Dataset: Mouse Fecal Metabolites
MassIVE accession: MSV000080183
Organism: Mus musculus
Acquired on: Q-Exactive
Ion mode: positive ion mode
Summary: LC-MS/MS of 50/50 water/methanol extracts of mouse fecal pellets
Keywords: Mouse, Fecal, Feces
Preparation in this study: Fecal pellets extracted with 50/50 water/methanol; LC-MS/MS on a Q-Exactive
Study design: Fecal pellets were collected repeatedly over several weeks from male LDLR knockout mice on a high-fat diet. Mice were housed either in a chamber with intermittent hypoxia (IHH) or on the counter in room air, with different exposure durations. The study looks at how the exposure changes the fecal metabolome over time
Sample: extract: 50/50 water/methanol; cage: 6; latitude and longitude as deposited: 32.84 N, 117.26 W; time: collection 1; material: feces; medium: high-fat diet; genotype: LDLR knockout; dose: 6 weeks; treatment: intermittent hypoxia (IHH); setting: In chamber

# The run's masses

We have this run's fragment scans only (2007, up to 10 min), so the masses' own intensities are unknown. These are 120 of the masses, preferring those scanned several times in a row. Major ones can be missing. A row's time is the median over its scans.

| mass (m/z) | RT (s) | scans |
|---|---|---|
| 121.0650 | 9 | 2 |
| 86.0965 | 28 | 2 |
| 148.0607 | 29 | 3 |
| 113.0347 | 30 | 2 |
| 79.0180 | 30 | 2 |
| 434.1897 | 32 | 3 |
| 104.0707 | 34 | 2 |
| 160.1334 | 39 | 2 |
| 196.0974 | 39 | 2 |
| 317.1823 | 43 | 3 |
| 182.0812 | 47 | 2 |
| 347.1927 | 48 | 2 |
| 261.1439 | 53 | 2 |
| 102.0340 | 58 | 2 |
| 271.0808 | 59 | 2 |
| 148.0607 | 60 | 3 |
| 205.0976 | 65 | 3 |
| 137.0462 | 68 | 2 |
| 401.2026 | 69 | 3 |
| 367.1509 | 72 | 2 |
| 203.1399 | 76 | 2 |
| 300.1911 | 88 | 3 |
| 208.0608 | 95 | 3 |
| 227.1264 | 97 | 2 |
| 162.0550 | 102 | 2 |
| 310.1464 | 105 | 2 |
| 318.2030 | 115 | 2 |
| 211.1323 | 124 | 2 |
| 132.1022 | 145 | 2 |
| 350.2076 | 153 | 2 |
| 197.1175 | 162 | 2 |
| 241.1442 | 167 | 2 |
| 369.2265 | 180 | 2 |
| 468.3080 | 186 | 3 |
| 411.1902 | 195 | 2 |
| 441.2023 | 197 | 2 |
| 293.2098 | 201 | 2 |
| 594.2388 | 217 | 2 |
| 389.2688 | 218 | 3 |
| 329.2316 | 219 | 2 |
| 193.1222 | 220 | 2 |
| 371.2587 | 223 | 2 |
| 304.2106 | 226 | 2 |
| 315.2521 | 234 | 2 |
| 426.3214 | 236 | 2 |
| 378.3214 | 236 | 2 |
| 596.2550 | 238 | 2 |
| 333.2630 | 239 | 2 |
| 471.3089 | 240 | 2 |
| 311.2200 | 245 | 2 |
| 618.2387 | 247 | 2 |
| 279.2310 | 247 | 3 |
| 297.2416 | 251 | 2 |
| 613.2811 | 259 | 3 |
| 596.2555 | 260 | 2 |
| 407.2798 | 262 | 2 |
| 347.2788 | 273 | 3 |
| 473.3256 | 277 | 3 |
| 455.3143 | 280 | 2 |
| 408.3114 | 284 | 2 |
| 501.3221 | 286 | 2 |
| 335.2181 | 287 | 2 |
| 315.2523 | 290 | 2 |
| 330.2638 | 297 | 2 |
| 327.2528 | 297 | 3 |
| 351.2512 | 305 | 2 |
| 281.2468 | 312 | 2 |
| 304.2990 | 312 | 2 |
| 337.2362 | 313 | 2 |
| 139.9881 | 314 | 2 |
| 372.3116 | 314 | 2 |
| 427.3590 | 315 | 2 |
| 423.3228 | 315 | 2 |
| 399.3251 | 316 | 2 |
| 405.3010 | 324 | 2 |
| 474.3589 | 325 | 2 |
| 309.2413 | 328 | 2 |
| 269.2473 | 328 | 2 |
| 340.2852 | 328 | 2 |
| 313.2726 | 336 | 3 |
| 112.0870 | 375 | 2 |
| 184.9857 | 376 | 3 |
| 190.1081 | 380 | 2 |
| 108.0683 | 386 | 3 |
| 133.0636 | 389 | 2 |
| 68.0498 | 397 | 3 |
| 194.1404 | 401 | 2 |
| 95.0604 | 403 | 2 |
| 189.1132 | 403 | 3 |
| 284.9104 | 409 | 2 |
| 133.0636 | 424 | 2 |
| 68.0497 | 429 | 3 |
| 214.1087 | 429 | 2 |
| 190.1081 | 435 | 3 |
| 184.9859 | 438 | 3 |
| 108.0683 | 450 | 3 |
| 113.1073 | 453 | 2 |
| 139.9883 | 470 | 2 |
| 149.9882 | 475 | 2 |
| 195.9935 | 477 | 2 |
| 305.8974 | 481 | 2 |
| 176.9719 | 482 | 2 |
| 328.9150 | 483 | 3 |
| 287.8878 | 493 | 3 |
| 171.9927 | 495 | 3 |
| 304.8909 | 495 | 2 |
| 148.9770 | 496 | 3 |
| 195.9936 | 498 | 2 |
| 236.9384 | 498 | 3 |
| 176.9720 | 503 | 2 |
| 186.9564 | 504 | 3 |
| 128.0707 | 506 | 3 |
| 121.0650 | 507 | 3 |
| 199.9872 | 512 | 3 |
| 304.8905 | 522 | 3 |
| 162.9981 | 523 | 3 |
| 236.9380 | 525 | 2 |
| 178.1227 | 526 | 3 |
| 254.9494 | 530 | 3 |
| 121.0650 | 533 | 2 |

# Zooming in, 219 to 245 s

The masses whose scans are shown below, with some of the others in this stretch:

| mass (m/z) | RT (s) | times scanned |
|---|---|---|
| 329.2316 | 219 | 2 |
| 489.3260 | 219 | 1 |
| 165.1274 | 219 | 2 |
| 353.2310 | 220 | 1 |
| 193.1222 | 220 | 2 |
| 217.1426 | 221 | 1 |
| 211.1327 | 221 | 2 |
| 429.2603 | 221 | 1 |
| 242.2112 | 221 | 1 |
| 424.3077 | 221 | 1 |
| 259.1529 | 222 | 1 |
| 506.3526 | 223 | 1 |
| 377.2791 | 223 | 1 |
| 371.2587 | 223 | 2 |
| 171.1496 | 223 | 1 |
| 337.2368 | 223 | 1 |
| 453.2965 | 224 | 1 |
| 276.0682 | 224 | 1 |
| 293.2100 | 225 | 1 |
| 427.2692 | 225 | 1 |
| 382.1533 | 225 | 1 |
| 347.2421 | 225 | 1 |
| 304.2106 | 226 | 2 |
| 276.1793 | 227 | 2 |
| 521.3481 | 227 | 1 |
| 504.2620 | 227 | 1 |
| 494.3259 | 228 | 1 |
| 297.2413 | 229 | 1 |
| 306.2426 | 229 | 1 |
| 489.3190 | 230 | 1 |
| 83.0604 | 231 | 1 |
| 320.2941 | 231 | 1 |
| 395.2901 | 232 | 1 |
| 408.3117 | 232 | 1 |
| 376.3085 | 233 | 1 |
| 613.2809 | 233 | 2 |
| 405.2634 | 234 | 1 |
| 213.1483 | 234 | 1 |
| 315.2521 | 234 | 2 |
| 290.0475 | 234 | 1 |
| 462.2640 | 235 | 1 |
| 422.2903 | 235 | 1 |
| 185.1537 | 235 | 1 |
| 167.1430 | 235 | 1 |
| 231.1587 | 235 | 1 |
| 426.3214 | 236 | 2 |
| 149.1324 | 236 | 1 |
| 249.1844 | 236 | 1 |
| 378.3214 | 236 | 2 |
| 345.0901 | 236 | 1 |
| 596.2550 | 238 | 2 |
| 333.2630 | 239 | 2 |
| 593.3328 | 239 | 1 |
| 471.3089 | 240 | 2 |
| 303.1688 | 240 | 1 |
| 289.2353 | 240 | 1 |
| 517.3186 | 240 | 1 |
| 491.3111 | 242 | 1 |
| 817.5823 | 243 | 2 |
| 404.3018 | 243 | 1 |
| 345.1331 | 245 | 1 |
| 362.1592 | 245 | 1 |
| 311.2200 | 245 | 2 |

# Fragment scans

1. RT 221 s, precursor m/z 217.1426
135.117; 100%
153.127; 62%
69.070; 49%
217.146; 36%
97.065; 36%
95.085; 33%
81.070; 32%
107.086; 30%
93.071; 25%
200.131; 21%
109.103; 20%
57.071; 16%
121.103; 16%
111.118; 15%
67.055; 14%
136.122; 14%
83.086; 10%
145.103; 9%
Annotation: [M+H]+ of C11H20O4, probably Undecanedioic acid, O=C(O)CCCCCCCCCC(=O)O. (p = 0.84).
Chance of each structure for C11H20O4 [M+H]+:
- Undecanedioic acid, O=C(O)CCCCCCCCCC(=O)O: 0.84
- something else: 0.16
Peak assignments:
- 153.127 C10H17O+ (loss of CH2O2 + H2O)
- 145.103 C11H13+
- 135.117 C10H15+
- 111.118 C8H15+
- 109.103 C8H13+
- 107.086 C8H11+
- 97.065 C6H9O+
- 95.085 C7H11+
- 93.071 C7H9+
- 83.086 C6H11+
- 81.070 C6H9+
- 69.070 C5H9+
- 67.055 C5H7+
- 57.071 C4H9+

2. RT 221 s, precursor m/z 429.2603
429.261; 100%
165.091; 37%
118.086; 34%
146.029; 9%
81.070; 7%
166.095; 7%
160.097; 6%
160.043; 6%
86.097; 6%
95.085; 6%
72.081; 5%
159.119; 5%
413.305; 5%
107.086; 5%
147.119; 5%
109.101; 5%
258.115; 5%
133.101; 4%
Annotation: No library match. No confident formula. Fragments with one fitting formula: 133.101 C10H13+, 118.086 C5H12NO2+, 109.101 C8H13+, 107.086 C8H11+, 95.085 C7H11+, 86.097 C5H12N+, 81.070 C6H9+, 72.081 C4H10N+. Possible markers: 86.097 (leucine or isoleucine immonium).

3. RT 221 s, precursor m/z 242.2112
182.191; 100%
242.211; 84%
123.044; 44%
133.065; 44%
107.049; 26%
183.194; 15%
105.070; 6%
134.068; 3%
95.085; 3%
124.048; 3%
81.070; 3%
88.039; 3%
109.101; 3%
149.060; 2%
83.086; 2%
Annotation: C14H28NO2+; most likely C14H27NO2 as [M+H]+. No structure assigned. (p = 0.86).
Peak assignments:
- 242.211 C14H28NO2+ precursor
- 182.191 C12H24N+ (loss of C2H4O2)
- 107.049 C7H7O+
- 105.070 C8H9+

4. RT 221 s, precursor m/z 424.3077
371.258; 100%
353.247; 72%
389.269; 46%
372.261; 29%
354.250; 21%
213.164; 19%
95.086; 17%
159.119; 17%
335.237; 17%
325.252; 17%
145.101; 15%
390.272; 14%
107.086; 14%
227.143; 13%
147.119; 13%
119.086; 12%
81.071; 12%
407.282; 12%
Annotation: Likely 3-alpha-7-beta-12-keto, CC(CCC(=O)O)C1CCC2C3C(O)CC4CC(O)CCC4(C)C3CC(=O)C12C or a close isomer (C24H38O5, [M+NH4]+). (p = 0.85).
Chance of each structure for C24H38O5 [M+NH4]+:
- 3-alpha-7-beta-12-keto, CC(CCC(=O)O)C1CCC2C3C(O)CC4CC(O)CCC4(C)C3CC(=O)C12C: 0.47
- CC(CCC(=O)O)C1CCC2C3C(=O)C(O)C4CC(O)CCC4(C)C3CCC12C: 0.05
- 3alpha,12beta-Dihydroxy-11-oxo-5beta-cholan-24-oic Acid, CC(CCC(=O)O)C1CCC2C3CCC4CC(O)CCC4(C)C3C(=O)C(O)C12C: 0.04
- CC(CCC(=O)O)C1CCC2C3OC(=O)CC4CC(O)CCC4(C)C3CCC12C: 0.03
- CC(CCC(=O)O)C1CC(=O)C2C3CCC4CC(O)CCC4(C)C3CC(O)C12C: 0.03
- something else: 0.38
Peak assignments:
- 407.282 C24H39O5+ (loss of NH3)
- 389.269 C24H37O4+ (loss of H2O + NH3)
- 371.258 C24H35O3+ (loss of 2 H2O + NH3)
- 353.247 C24H33O2+
- 335.237 C24H31O+
- 325.252 C23H33O+
- 227.143 C16H19O+
- 213.164 C16H21+
- 145.101 C11H13+
- 119.086 C9H11+
- 107.086 C8H11+
- 95.086 C7H11+
- 81.071 C6H9+

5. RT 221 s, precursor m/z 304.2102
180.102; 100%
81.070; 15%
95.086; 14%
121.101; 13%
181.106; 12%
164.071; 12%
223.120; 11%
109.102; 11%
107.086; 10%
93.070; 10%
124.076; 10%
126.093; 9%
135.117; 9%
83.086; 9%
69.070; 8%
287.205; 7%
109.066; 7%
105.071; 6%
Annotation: Best ion formula, uncertain: C15H30NO5+. This ion alone may not settle the call.

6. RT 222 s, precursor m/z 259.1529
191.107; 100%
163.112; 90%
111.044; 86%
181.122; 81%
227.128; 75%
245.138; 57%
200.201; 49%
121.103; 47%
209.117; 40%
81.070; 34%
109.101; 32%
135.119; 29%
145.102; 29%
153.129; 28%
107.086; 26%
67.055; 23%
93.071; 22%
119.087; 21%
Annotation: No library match. No confident formula. Neutral losses: CH4O to 227.128. Fragments with one fitting formula: 145.102 C11H13+, 109.101 C8H13+, 107.086 C8H11+, 93.071 C7H9+, 81.070 C6H9+, 67.055 C5H7+.

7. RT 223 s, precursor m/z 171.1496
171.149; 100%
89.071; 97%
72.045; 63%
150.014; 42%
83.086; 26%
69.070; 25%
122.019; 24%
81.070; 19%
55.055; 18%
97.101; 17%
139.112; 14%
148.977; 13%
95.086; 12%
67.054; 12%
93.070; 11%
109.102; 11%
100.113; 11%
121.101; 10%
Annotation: Tentatively 3-Cyclohexyl-1,1-dimethylurea, CN(C)C(=O)NC1CCCCC1 (C9H18N2O, [M+H]+). (p = 0.60).
Chance of each structure for C9H18N2O [M+H]+:
- 3-Cyclohexyl-1,1-dimethylurea, CN(C)C(=O)NC1CCCCC1: 0.60
- something else: 0.40
Peak assignments:
- 171.149 C9H19N2O+ precursor
- 109.102 C8H13+ (loss of CH6N2O)
- 100.113 C6H14N+ (loss of C3H5NO)
- 97.101 C7H13+ (loss of C2H6N2O)
- 95.086 C7H11+ (loss of C2H8N2O)
- 93.070 C7H9+
- 89.071 C3H9N2O+ (loss of C6H10)
- 83.086 C6H11+ (loss of C3H8N2O)
- 81.070 C6H9+ (loss of C3H10N2O)
- 72.045 C3H6NO+ (loss of C6H13N)
- 69.070 C5H9+
- 67.054 C5H7+
- 55.055 C4H7+

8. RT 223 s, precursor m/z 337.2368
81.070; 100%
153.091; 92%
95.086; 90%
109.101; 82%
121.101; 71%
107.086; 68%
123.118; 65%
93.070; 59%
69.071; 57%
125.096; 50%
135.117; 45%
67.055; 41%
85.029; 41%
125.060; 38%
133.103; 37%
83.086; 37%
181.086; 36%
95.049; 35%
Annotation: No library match. No confident formula. Fragments with one fitting formula: 135.117 C10H15+, 109.101 C8H13+, 107.086 C8H11+, 95.086 C7H11+, 93.070 C7H9+, 85.029 C4H5O2+, 83.086 C6H11+, 81.070 C6H9+, 69.071 C5H9+, 67.055 C5H7+.

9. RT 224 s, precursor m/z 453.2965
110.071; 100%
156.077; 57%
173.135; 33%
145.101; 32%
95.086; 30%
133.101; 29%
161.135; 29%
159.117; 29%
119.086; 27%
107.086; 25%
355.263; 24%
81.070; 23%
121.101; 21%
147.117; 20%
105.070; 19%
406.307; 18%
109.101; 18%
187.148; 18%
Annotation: Best ion formula, uncertain: C29H41O4+. A better scan would help confirm this. (p = 0.89).
Peak assignments:
- 355.263 C24H35O2+ (loss of C5H6O2)
- 187.148 C14H19+
- 159.117 C12H15+
- 147.117 C11H15+
- 145.101 C11H13+
- 133.101 C10H13+
- 119.086 C9H11+
- 109.101 C8H13+
- 107.086 C8H11+
- 105.070 C8H9+
- 95.086 C7H11+
- 81.070 C6H9+

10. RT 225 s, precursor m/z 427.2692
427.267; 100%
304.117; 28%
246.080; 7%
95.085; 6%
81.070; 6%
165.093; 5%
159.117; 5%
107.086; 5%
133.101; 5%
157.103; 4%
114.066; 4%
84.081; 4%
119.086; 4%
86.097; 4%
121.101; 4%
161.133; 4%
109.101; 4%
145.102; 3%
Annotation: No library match. No confident formula. Fragments with one fitting formula: 161.133 C12H17+, 159.117 C12H15+, 145.102 C11H13+, 133.101 C10H13+, 119.086 C9H11+, 109.101 C8H13+, 107.086 C8H11+, 86.097 C5H12N+, 84.081 C5H10N+, 81.070 C6H9+.

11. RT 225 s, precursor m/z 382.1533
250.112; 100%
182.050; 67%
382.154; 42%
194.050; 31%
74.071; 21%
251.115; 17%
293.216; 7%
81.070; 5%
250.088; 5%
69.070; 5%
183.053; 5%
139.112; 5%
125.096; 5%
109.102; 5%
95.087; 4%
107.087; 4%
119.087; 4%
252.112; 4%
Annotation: [M+H]+ of C16H23N5O4S, probably CSc1nc(NCC=C(C)C)c2ncn(C3OC(CO)C(O)C3O)c2n1. (p = 0.72).
Chance of each structure for C16H23N5O4S [M+H]+:
- CSc1nc(NCC=C(C)C)c2ncn(C3OC(CO)C(O)C3O)c2n1: 0.72
- something else: 0.28
Peak assignments:
- 382.154 C16H24N5O4S+ precursor
- 250.112 C11H16N5S+
- 139.112 C9H15O+
- 125.096 C8H13O+
- 109.102 C8H13+
- 107.087 C8H11+
- 95.087 C7H11+
- 81.070 C6H9+
- 69.070 C5H9+

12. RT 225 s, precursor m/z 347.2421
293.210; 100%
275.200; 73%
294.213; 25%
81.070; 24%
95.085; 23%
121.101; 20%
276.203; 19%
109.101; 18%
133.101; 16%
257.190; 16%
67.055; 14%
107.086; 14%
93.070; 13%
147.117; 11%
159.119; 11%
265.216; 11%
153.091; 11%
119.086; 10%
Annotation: C18H35O6+; most likely C18H34O6 as [M+H]+. No structure assigned. (p = 1.00). Class: Fatty Acyls.
Peak assignments:
- 293.210 C18H29O3+ (loss of 3 H2O)
- 275.200 C18H27O2+
- 265.216 C17H29O2+
- 257.190 C18H25O+
- 153.091 C9H13O2+
- 147.117 C11H15+
- 133.101 C10H13+
- 119.086 C9H11+
- 109.101 C8H13+
- 107.086 C8H11+
- 95.085 C7H11+
- 93.070 C7H9+
- 81.070 C6H9+
- 67.055 C5H7+

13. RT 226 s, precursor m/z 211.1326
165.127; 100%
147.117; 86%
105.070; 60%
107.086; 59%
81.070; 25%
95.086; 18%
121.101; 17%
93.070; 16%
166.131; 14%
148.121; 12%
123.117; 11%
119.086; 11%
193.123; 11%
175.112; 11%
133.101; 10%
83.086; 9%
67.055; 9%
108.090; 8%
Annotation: C12H19O3+; most likely C12H18O3 as [M+H]+. No structure assigned. (p = 0.76).
Peak assignments:
- 193.123 C12H17O2+ (loss of H2O)
- 175.112 C12H15O+ (loss of 2 H2O)
- 165.127 C11H17O+ (loss of CH2O2)
- 147.117 C11H15+ (loss of CH2O2 + H2O)
- 133.101 C10H13+ (loss of C2H6O3)
- 123.117 C9H15+ (loss of C3H4O3)
- 119.086 C9H11+ (loss of C3H8O3)
- 107.086 C8H11+
- 105.070 C8H9+
- 95.086 C7H11+
- 93.070 C7H9+
- 83.086 C6H11+
- 81.070 C6H9+
- 67.055 C5H7+

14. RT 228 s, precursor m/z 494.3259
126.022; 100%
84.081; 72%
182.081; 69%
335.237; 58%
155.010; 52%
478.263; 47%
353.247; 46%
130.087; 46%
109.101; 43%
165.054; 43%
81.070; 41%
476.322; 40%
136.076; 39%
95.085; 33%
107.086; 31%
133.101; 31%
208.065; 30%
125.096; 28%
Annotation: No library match. Formula candidates: C24H49NO7P+ 0.16. Fragments with one fitting formula: 133.101 C10H13+, 109.101 C8H13+, 107.086 C8H11+, 95.085 C7H11+, 84.081 C5H10N+, 81.070 C6H9+. Possible markers: 84.081 (lysine or pipecolate immonium).

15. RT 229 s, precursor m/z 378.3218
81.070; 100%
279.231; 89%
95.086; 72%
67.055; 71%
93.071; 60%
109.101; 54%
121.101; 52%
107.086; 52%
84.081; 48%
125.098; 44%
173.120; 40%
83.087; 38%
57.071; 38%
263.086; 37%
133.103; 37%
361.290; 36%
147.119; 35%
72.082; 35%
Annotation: Best ion formula, uncertain: C20H44NO5+. A better scan would help confirm this. (p = 0.69).
Peak assignments:
- 279.231 C18H31O2+
- 109.101 C8H13+
- 107.086 C8H11+
- 95.086 C7H11+
- 93.071 C7H9+
- 83.087 C6H11+
- 81.070 C6H9+
- 67.055 C5H7+
- 57.071 C4H9+

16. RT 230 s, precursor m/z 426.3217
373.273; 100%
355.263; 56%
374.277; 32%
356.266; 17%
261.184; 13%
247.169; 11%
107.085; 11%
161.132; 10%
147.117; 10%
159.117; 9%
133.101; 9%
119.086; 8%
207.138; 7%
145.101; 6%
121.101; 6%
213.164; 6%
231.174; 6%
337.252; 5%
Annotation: Likely cholic acid, CC(CCC(=O)O)C1CCC2C3C(O)CC4CC(O)CCC4(C)C3CC(O)C12C or a close isomer (C24H40O5, [M+NH4]+). (p = 0.90).
Chance of each structure for C24H40O5 [M+NH4]+:
- cholic acid, CC(CCC(=O)O)C1CCC2C3C(O)CC4CC(O)CCC4(C)C3CC(O)C12C: 0.28
- Muricholic acid, CC(CCC(=O)O)C1CCC2C3C(O)C(O)C4CC(O)CCC4(C)C3CCC12C: 0.16
- 1,3,12-Trihydroxycholan-24-oic acid, CC(CCC(=O)O)C1CCC2C3CCC4CC(O)CC(O)C4(C)C3CC(O)C12C: 0.05
- avicholic acid, CC(CCC(=O)O)C1C(O)CC2C3C(O)CC4CC(O)CCC4(C)C3CCC21C: 0.04
- 6a,12a-Dihydroxylithocholic acid, CC(CCC(=O)O)C1CCC2C3CC(O)C4CC(O)CCC4(C)C3CC(O)C12C: 0.04
- something else: 0.43
Peak assignments:
- 373.273 C24H37O3+ (loss of 2 H2O + NH3)
- 355.263 C24H35O2+
- 337.252 C24H33O+
- 231.174 C16H23O+
- 213.164 C16H21+
- 207.138 C13H19O2+
- 161.132 C12H17+
- 159.117 C12H15+
- 147.117 C11H15+
- 145.101 C11H13+
- 133.101 C10H13+
- 119.086 C9H11+
- 107.085 C8H11+

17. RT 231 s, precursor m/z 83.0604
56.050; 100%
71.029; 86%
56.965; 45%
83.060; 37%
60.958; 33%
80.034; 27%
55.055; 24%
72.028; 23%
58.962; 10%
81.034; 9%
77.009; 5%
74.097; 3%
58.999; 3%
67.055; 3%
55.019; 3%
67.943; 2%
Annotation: Composition C4H7N2+; not identified further. A better scan would help confirm this. Much of the strong signal is not assigned to this ion.

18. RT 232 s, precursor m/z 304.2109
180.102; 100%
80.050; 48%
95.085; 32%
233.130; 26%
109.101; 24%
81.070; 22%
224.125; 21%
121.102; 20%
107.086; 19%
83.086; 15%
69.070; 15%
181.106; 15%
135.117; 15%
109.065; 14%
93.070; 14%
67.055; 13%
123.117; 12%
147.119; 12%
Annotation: Best ion formula, uncertain: C15H30NO5+. This ion alone may not settle the call. (p = 0.74).
Peak assignments:
- 135.117 C10H15+
- 123.117 C9H15+
- 109.101 C8H13+
- 109.065 C7H9O+
- 107.086 C8H11+
- 95.085 C7H11+
- 93.070 C7H9+
- 83.086 C6H11+
- 81.070 C6H9+
- 80.050 C5H6N+
- 69.070 C5H9+
- 67.055 C5H7+

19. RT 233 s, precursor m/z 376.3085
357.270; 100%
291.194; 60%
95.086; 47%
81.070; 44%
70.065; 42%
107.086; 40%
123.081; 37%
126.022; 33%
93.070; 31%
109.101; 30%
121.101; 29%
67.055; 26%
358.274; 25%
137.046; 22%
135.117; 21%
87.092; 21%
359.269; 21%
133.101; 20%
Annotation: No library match. No confident formula. Fragments with one fitting formula: 135.117 C10H15+, 133.101 C10H13+, 109.101 C8H13+, 107.086 C8H11+, 95.086 C7H11+, 93.070 C7H9+, 87.092 C4H11N2+, 81.070 C6H9+, 70.065 C4H8N+, 67.055 C5H7+. Possible markers: 70.065 (proline immonium).

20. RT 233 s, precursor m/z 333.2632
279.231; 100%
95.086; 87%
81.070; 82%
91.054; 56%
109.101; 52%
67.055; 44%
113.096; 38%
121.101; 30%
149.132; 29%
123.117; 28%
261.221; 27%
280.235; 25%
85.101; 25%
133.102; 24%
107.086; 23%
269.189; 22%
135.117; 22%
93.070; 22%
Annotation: C18H37O5+; most likely C18H36O5 as [M+H]+. No structure assigned. (p = 0.92). Class: Fatty Acyls. A better scan would help confirm this.
Peak assignments:
- 279.231 C18H31O2+ (loss of 3 H2O)
- 261.221 C18H29O+
- 149.132 C11H17+
- 135.117 C10H15+
- 133.102 C10H13+
- 123.117 C9H15+
- 113.096 C7H13O+
- 109.101 C8H13+
- 107.086 C8H11+
- 95.086 C7H11+
- 93.070 C7H9+
- 91.054 C7H7+
- 85.101 C6H13+
- 81.070 C6H9+
- 67.055 C5H7+

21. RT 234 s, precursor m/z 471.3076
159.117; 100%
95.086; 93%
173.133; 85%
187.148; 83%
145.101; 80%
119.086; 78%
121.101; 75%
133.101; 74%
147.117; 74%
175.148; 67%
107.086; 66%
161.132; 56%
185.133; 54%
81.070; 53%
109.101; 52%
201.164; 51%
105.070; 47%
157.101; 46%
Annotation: C29H43O5+; most likely C29H42O5 as [M+H]+. No structure assigned. A better scan would help confirm this. (p = 0.80).
Peak assignments:
- 201.164 C15H21+
- 187.148 C14H19+
- 185.133 C14H17+
- 175.148 C13H19+
- 173.133 C13H17+
- 161.132 C12H17+
- 159.117 C12H15+
- 157.101 C12H13+
- 147.117 C11H15+
- 145.101 C11H13+
- 133.101 C10H13+
- 119.086 C9H11+
- 109.101 C8H13+
- 107.086 C8H11+
- 105.070 C8H9+
- 95.086 C7H11+
- 81.070 C6H9+

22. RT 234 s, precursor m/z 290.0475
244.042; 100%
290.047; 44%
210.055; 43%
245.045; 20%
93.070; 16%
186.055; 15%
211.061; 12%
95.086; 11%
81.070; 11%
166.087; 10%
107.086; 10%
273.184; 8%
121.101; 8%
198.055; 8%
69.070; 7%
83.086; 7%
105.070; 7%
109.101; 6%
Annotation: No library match. Formula candidates: C14H12NO4S+ 0.69. If right, neutral C14H11NO4S, [M+H]+. If C14H12NO4S+: fragments: 244.042 C13H10NO2S+, 210.055 C13H8NO2+, 198.055 C12H8NO2+, 186.055 C11H8NO2+, 105.070 C8H9+. Neutral losses: CH2O2 to 244.042.

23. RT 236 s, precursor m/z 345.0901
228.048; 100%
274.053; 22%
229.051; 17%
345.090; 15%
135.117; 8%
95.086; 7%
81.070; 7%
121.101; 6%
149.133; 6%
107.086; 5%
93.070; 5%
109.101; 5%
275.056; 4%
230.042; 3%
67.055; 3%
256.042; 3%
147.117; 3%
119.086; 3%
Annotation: C17H17N2O4S+; most likely C17H16N2O4S as [M+H]+. No structure assigned. (p = 0.74).
Peak assignments:
- 345.090 C17H17N2O4S+ precursor
- 274.053 C14H12NO3S+ (loss of C3H5NO)
- 228.048 C13H10NOS+
- 107.086 C8H11+
- 95.086 C7H11+
- 93.070 C7H9+
- 81.070 C6H9+

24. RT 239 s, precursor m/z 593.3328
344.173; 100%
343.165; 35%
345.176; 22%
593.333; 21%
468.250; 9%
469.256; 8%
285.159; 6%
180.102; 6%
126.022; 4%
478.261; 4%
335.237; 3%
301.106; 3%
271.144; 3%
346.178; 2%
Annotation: C33H45N4O6+; most likely C33H44N4O6 as [M+H]+. No structure assigned. (p = 0.73).
Chance of each structure for C33H44N4O6 [M+H]+:
- CCC1=C(C)C(Cc2[nH]c(C=C3N=C(CC4NC(=O)C(C)C4CC)C(C)=C3CCC(=O)O)c(CCC(=O)O)c2C)NC1=O (in silico): 0.16
- something else: 0.84
Peak assignments:
- 593.333 C33H45N4O6+ precursor
- 469.256 C28H37O6+
- 343.165 C19H23N2O4+
- 285.159 C17H21N2O2+
- 180.102 C10H14NO2+

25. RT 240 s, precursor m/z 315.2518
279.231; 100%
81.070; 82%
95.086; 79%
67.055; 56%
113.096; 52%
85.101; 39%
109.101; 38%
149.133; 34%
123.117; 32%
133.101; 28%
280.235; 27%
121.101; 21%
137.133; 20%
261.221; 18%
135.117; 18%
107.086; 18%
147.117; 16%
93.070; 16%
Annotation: Appears at about the same time as scan 20, and together they fit one molecule, C18H36O5, as [M+H]+ there and [M+H-H2O]+ here. So this ion is probably C18H35O4+.
Peak assignments:
- 279.231 C18H31O2+ (loss of 2 H2O)
- 261.221 C18H29O+ (loss of 3 H2O)
- 149.133 C11H17+
- 147.117 C11H15+
- 137.133 C10H17+
- 135.117 C10H15+
- 133.101 C10H13+
- 123.117 C9H15+
- 113.096 C7H13O+
- 109.101 C8H13+
- 107.086 C8H11+
- 95.086 C7H11+
- 93.070 C7H9+
- 85.101 C6H13+
- 81.070 C6H9+
- 67.055 C5H7+

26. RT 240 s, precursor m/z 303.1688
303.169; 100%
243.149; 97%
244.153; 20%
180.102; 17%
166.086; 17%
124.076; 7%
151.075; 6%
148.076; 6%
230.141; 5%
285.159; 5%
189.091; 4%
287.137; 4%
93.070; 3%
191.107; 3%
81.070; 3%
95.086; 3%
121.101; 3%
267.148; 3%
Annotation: [M+H]+ of C17H22N2O3; a weak lead is CCC1=C(C)C(=O)NC1=Cc1[nH]c(C)c(CCC(=O)O)c1C or something close to it. (p = 0.51).
Chance of each structure for C17H22N2O3 [M+H]+:
- CCC1=C(C)C(=O)NC1=Cc1[nH]c(C)c(CCC(=O)O)c1C: 0.29
- CCC1=C(CC)C(=Cc2[nH]cc(CCC(=O)O)c2C)NC1=O: 0.05
- CCC1=C(C)C(=O)NC1=Cc1cc(C)c(CCCC(=O)O)[nH]1: 0.04
- something else: 0.62
Peak assignments:
- 303.169 C17H23N2O3+ precursor
- 285.159 C17H21N2O2+ (loss of H2O)
- 243.149 C15H19N2O+ (loss of C2H4O2)
- 189.091 C12H13O2+
- 180.102 C10H14NO2+
- 166.086 C9H12NO2+
- 151.075 C9H11O2+
- 148.076 C9H10NO+
- 124.076 C7H10NO+

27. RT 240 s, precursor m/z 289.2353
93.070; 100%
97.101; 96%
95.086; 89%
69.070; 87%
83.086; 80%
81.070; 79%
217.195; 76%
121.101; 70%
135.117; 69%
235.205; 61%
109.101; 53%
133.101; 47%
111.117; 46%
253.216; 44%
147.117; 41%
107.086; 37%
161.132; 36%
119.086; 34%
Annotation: C16H33O4+; most likely C16H32O4 as [M+H]+. No structure assigned. (p = 1.00).
Chance of each structure for C16H32O4 [M+H]+:
- 10,16-dihydroxyhexadecanoic acid, O=C(O)CCCCCCCCC(O)CCCCCCO: 0.13
- 9,16-dihydroxy-palmitic acid, O=C(O)CCCCCCCC(O)CCCCCCCO: 0.05
- 11,16-dihydroxyhexadecanoic acid, O=C(O)CCCCCCCCCC(O)CCCCCO: 0.03
- something else: 0.79
Peak assignments:
- 253.216 C16H29O2+ (loss of 2 H2O)
- 235.205 C16H27O+ (loss of 3 H2O)
- 217.195 C16H25+
- 147.117 C11H15+
- 135.117 C10H15+
- 133.101 C10H13+
- 119.086 C9H11+
- 111.117 C8H15+
- 109.101 C8H13+
- 107.086 C8H11+
- 97.101 C7H13+
- 95.086 C7H11+
- 93.070 C7H9+
- 83.086 C6H11+
- 81.070 C6H9+
- 69.070 C5H9+

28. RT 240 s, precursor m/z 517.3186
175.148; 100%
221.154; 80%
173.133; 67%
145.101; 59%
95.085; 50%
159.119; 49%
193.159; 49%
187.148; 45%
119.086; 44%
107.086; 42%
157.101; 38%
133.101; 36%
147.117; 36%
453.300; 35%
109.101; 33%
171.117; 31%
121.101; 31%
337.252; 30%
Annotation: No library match. No confident formula. Fragments with one fitting formula: 173.133 C13H17+, 157.101 C12H13+, 147.117 C11H15+, 145.101 C11H13+, 133.101 C10H13+, 119.086 C9H11+, 109.101 C8H13+, 107.086 C8H11+, 95.085 C7H11+.

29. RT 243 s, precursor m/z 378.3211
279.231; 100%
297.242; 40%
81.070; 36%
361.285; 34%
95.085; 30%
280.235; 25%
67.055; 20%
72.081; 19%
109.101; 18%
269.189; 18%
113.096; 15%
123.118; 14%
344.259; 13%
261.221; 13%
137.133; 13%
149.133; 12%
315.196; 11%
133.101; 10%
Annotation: C20H44NO5+; most likely C20H40O5 as [M+NH4]+. No structure assigned. (p = 0.77).
Peak assignments:
- 297.242 C18H33O3+
- 279.231 C18H31O2+
- 261.221 C18H29O+
- 149.133 C11H17+
- 137.133 C10H17+
- 133.101 C10H13+
- 113.096 C7H13O+
- 109.101 C8H13+
- 95.085 C7H11+
- 81.070 C6H9+
- 67.055 C5H7+

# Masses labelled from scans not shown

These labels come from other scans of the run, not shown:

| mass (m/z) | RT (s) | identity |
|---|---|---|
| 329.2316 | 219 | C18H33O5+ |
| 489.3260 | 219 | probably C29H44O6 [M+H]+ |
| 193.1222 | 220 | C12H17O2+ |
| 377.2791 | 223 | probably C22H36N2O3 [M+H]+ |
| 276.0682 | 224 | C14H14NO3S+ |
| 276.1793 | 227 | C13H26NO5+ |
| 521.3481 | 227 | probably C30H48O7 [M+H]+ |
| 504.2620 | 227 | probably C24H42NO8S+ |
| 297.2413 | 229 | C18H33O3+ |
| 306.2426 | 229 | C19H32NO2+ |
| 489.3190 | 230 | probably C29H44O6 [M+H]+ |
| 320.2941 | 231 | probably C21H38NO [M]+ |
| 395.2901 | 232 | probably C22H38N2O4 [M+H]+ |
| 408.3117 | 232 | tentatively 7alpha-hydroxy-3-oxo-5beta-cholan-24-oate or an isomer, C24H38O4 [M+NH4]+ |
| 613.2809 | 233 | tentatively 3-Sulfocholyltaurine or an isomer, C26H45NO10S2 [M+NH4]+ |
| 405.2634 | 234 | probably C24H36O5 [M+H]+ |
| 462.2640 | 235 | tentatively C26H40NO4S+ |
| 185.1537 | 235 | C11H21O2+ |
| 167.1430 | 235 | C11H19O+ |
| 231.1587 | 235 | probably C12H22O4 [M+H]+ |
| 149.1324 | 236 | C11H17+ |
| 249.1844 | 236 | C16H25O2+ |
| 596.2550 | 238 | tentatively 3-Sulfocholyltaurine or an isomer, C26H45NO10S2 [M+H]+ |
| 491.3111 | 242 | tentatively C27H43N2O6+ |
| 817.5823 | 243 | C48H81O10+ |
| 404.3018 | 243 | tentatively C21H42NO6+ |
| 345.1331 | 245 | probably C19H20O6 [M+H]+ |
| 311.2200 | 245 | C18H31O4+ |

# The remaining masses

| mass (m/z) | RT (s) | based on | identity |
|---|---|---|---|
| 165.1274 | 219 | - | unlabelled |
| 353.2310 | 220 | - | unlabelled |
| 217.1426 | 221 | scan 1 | likely Undecanedioic acid, C11H20O4 [M+H]+ |
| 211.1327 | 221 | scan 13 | probably C12H18O3 [M+H]+ |
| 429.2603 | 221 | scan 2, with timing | probably [M+Na]+ of the molecule that gives 424.3077 (likely 3-alpha-7-beta-12-keto or an isomer) |
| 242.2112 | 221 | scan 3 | probably C14H27NO2 [M+H]+ |
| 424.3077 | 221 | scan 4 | likely 3-alpha-7-beta-12-keto or an isomer, C24H38O5 [M+NH4]+ |
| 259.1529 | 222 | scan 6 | unlabelled |
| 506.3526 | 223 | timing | probably [M+NH4]+ of the molecule that gives 489.3260 (C29H44O6) |
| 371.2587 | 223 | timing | probably [M+H-2H2O]+ of the molecule that gives 424.3077 (likely 3-alpha-7-beta-12-keto or an isomer) |
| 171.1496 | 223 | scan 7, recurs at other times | tentatively 3-Cyclohexyl-1,1-dimethylurea, C9H18N2O [M+H]+ (perhaps background, or a peak's tail) |
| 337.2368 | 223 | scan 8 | unlabelled |
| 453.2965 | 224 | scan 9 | tentatively C29H41O4+ |
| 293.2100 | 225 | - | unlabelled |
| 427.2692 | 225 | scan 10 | unlabelled |
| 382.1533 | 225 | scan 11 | likely CSc1nc(NCC=C(C)C)c2ncn(C3OC(CO)C(O)C3O)c2n1, C16H23N5O4S [M+H]+ |
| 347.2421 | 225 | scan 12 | probably C18H34O6 [M+H]+ |
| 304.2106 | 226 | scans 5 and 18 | tentatively C15H30NO5+ |
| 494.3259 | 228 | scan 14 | unlabelled |
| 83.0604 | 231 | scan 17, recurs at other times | probably C4H7N2+ (the spectrum may be mixed) (perhaps background, or a peak's tail) |
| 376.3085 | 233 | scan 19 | unlabelled |
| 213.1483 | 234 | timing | probably [M+H-H2O]+ of the molecule that gives 231.1587 (C12H22O4) |
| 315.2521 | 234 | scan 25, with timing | probably [M+H-H2O]+ of the molecule that gives 333.2630 (C18H36O5) |
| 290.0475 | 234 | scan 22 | unlabelled |
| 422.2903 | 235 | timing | probably [M+NH4]+ of the molecule that gives 405.2634 (C24H36O5) |
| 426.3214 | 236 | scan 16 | likely cholic acid or an isomer, C24H40O5 [M+NH4]+ |
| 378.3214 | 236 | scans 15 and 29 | probably C20H40O5 [M+NH4]+ |
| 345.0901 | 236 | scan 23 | probably C17H16N2O4S [M+H]+ |
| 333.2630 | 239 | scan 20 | probably C18H36O5 [M+H]+ |
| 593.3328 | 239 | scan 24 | probably C33H44N4O6 [M+H]+ |
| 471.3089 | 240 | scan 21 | probably C29H42O5 [M+H]+ |
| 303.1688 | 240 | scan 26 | tentatively CCC1=C(C)C(=O)NC1=Cc1[nH]c(C)c(CCC(=O)O)c1C or an isomer, C17H22N2O3 [M+H]+ |
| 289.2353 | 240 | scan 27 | probably C16H32O4 [M+H]+ |
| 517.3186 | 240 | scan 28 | unlabelled |
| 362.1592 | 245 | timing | probably [M+NH4]+ of the molecule that gives 345.1331 (C19H20O6) |

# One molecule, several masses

- At 219 s, 2 masses probably come from one molecule, C29H44O6: 489.3260 [M+H]+ and 506.3526 [M+NH4]+.
- At 221 s, 3 masses probably come from one molecule, likely 3-alpha-7-beta-12-keto or an isomer (C24H38O5): 424.3077 [M+NH4]+, 429.2603 [M+Na]+ and 371.2587 [M+H-2H2O]+.
- At 234 s, 2 masses probably come from one molecule, C24H36O5: 405.2634 [M+H]+ and 422.2903 [M+NH4]+.
- At 235 s, 2 masses probably come from one molecule, C12H22O4: 231.1587 [M+H]+ and 213.1483 [M+H-H2O]+.
- At 239 s, 2 masses probably come from one molecule, C18H36O5: 333.2630 [M+H]+ and 315.2521 [M+H-H2O]+.
- At 245 s, 2 masses probably come from one molecule, C19H20O6: 345.1331 [M+H]+ and 362.1592 [M+NH4]+.